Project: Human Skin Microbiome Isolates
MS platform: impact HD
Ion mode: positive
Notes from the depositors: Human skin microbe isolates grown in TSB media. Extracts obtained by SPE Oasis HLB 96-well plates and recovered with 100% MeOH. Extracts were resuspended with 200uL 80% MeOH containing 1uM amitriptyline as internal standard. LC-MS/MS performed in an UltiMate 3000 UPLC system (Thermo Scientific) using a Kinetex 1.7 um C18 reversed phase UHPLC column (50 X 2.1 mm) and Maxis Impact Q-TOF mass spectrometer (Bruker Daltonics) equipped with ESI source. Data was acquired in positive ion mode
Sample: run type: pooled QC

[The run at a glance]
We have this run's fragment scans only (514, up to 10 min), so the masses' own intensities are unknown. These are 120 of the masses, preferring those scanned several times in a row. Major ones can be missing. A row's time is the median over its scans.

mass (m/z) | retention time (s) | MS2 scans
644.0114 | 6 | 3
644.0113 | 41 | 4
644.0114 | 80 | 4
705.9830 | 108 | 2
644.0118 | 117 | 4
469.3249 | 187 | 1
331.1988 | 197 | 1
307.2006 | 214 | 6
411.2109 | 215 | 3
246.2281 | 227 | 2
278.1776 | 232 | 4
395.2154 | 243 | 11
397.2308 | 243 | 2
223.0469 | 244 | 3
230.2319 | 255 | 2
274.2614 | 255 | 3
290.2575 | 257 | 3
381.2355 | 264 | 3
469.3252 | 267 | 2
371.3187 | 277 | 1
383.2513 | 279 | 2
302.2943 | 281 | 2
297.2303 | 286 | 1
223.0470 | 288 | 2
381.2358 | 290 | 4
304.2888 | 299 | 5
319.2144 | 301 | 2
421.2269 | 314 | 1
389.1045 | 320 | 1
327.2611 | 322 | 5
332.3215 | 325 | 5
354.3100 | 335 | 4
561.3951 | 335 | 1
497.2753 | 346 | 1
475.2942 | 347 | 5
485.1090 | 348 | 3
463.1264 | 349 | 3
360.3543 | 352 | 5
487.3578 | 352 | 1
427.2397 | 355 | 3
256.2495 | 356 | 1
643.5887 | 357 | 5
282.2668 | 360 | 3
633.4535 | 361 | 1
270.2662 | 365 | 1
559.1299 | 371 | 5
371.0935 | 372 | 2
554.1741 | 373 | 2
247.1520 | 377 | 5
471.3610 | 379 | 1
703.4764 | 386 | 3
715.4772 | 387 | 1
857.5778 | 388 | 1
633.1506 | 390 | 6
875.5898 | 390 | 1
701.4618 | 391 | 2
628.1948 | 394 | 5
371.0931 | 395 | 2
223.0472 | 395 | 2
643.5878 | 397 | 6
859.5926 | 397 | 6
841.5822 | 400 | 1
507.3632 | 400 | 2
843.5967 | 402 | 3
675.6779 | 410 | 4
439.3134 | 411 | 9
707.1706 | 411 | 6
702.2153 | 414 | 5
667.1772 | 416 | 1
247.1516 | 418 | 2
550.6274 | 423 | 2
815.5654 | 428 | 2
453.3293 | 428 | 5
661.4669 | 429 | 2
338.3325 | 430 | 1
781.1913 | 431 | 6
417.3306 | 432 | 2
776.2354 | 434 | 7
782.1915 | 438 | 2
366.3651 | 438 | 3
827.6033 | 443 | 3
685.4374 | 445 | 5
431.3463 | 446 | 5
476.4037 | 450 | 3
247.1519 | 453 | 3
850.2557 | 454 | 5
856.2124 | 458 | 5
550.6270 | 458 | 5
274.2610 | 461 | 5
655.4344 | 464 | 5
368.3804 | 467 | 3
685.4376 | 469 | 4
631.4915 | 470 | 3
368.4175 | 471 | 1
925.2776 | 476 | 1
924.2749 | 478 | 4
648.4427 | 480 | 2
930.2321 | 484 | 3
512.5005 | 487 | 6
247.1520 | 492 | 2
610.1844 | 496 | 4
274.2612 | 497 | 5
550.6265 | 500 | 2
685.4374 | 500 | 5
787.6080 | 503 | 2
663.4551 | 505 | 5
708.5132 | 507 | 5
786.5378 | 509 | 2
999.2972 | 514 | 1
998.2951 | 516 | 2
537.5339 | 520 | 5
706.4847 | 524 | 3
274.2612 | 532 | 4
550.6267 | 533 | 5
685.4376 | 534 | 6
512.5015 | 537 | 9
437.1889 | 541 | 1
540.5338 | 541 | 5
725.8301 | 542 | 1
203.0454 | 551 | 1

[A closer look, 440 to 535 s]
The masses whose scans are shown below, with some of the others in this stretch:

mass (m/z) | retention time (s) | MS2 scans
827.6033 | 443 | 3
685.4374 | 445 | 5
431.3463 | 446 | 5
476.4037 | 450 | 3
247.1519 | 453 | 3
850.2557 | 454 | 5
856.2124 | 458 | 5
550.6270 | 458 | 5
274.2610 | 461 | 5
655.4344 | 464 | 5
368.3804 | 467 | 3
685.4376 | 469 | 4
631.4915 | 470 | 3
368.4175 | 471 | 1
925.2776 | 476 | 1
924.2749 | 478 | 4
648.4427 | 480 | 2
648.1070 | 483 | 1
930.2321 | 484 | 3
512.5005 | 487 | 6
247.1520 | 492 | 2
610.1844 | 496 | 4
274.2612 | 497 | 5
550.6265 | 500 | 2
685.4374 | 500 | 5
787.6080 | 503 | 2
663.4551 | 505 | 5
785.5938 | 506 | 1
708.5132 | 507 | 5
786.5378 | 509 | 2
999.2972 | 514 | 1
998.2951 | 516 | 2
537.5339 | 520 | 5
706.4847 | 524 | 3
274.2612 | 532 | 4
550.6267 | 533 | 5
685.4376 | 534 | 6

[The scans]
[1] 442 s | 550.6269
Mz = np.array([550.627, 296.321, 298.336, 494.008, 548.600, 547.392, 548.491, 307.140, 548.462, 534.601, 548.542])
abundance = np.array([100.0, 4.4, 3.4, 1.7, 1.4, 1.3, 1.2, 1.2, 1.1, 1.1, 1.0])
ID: Likely inorganic or metal-containing ion. A better scan would help confirm this.

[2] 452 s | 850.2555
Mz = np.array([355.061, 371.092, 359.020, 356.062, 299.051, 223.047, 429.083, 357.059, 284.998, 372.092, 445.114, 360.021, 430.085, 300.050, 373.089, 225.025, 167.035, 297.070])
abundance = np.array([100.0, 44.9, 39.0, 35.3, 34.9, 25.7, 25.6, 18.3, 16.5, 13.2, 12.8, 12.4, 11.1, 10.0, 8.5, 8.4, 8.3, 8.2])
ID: Ion formula probably C42H44NO18+. This ion alone may not settle the call.
Annotated peaks: m/z 445.114 C22H21O10+; m/z 429.083 C21H17O10+; m/z 371.092 C23H15O5+; m/z 300.050 C15H10NO6+; m/z 223.047 C10H9NO5+•

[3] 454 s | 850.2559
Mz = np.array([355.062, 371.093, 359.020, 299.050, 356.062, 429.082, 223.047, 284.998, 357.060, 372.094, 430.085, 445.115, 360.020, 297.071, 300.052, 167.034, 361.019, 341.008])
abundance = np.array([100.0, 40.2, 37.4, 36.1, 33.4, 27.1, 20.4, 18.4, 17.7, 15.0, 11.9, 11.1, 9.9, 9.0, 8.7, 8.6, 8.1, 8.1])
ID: Ion formula probably C42H44NO18+. This ion alone may not settle the call.
Annotated peaks: m/z 445.115 C25H19NO7+•; m/z 429.082 C21H17O10+; m/z 361.019 C16H9O10+; m/z 357.060 C18H13O8+; m/z 356.062 C14H14NO10+; m/z 223.047 C10H9NO5+•; m/z 167.034 C8H7O4+

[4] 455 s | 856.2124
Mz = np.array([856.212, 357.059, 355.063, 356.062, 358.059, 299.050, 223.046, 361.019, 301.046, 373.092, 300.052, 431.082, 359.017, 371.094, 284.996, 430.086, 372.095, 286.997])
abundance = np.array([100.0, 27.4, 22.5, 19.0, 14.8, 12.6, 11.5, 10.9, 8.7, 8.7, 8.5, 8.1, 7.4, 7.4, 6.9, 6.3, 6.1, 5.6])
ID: Ion formula probably C42H40NaO18+. The selected precursor is its M+1 isotope peak.

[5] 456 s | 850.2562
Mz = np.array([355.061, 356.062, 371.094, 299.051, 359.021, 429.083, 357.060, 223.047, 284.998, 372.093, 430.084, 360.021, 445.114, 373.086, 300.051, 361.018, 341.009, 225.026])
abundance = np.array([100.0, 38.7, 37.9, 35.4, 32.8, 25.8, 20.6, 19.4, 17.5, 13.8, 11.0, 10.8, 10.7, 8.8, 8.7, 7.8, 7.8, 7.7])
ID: Ion formula probably C42H44NO18+. This ion alone may not settle the call.
Annotated peaks: m/z 445.114 C22H21O10+; m/z 429.083 C21H17O10+; m/z 361.018 C16H9O10+; m/z 357.060 C18H13O8+; m/z 300.051 C15H10NO6+; m/z 223.047 C10H9NO5+•

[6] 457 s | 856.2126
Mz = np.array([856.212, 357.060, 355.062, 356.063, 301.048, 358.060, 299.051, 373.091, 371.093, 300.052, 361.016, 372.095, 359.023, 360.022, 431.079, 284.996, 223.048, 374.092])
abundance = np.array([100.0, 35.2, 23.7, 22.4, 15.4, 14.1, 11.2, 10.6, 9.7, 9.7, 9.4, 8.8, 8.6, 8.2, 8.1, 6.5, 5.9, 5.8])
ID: Ion formula probably C42H40NaO18+. The selected precursor is its M+1 isotope peak.

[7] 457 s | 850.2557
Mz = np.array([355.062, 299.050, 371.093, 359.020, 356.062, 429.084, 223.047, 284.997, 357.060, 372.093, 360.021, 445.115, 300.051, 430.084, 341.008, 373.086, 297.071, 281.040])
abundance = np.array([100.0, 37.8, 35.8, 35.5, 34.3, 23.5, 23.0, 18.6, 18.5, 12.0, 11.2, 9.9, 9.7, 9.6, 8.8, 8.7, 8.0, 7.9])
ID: Ion formula probably C42H44NO18+. This ion alone may not settle the call.
Annotated peaks: m/z 429.084 C24H15NO7+•; m/z 360.021 C12H10NO12+; m/z 357.060 C18H13O8+; m/z 284.997 C6H7NO12+•; m/z 223.047 C10H9NO5+•

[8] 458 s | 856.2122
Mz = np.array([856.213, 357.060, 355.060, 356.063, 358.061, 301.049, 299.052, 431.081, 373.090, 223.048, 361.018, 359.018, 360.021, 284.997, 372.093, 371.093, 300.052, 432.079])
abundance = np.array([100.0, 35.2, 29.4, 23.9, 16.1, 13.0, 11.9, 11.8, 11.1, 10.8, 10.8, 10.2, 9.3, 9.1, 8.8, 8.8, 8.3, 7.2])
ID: Ion formula probably C42H40NaO18+. The selected precursor is its M+1 isotope peak.

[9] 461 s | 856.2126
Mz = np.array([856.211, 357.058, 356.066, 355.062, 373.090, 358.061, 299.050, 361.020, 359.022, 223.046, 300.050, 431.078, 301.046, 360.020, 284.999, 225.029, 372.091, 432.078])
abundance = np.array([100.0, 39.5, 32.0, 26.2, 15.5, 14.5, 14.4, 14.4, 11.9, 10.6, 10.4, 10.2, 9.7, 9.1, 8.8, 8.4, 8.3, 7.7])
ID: Ion formula probably C42H40NaO18+. The selected precursor is its M+1 isotope peak.

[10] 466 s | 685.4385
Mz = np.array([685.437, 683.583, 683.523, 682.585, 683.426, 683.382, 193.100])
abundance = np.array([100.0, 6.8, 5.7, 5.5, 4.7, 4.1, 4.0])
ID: Ion formula probably C42H63NaO4P+. This ion alone may not settle the call.

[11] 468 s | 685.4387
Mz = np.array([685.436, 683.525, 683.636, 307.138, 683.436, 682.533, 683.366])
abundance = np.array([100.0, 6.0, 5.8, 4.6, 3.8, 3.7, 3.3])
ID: Ion formula probably C42H63NaO4P+. This ion alone may not settle the call.

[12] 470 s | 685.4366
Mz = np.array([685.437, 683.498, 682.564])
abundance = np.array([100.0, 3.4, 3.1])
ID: Ion formula C42H63NaO4P+; adduct and structure open. This ion alone may not settle the call.

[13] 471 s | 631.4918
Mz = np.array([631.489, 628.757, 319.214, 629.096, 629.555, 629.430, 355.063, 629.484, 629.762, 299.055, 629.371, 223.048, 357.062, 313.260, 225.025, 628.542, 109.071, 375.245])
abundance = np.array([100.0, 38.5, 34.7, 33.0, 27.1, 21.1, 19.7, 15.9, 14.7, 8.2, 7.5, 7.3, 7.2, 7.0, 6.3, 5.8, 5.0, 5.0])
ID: Ion formula probably C37H68NaO6+. The call may need more than this one scan. Much of the strong signal is not assigned to this ion.

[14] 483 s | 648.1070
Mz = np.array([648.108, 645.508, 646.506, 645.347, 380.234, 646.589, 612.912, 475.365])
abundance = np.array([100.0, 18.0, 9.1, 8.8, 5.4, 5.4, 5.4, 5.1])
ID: Likely inorganic or metal-containing ion.

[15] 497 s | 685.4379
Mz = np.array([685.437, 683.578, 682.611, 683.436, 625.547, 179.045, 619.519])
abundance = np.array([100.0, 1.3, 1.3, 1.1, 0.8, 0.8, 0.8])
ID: Ion formula C42H63NaO4P+; adduct and structure open. This ion alone may not settle the call.

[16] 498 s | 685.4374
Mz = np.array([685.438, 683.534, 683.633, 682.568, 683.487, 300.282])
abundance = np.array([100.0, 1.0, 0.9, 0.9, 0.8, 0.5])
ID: Ion formula C42H63NaO4P+; adduct and structure open. This ion alone may not settle the call.

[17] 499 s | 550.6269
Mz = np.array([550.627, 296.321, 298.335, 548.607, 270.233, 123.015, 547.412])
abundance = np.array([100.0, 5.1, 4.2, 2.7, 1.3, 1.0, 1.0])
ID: Likely inorganic or metal-containing ion. A better scan would help confirm this.

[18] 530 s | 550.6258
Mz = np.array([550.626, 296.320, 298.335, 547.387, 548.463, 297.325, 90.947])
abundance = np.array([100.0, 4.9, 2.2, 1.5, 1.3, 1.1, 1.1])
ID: Likely inorganic or metal-containing ion. A better scan would help confirm this.

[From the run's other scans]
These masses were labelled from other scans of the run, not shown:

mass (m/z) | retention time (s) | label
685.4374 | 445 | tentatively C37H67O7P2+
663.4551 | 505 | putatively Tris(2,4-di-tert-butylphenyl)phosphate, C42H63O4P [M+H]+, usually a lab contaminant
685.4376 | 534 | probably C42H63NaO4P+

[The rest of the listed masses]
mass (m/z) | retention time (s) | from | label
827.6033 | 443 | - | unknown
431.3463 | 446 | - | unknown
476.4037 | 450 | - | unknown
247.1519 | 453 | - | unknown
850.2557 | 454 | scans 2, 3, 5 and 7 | tentatively C42H44NO18+
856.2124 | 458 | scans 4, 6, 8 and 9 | perhaps an isotope peak of C42H40NaO18+
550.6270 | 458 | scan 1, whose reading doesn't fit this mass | unknown
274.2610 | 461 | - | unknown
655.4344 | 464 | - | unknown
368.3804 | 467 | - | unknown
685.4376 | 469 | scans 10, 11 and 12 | tentatively C42H63NaO4P+
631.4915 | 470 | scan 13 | tentatively C37H68NaO6+ (the spectrum may be mixed)
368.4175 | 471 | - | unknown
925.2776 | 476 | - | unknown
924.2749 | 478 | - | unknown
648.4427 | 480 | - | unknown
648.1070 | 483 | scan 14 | probably an inorganic or metal-containing ion
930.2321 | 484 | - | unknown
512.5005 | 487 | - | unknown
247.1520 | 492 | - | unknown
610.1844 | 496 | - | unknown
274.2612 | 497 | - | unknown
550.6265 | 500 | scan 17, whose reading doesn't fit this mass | unknown
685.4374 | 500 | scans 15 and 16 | probably C42H63NaO4P+
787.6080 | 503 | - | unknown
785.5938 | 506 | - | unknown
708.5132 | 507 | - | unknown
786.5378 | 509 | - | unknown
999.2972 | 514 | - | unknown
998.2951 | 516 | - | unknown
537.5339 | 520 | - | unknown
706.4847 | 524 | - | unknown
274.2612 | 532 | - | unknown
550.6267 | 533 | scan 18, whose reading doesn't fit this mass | unknown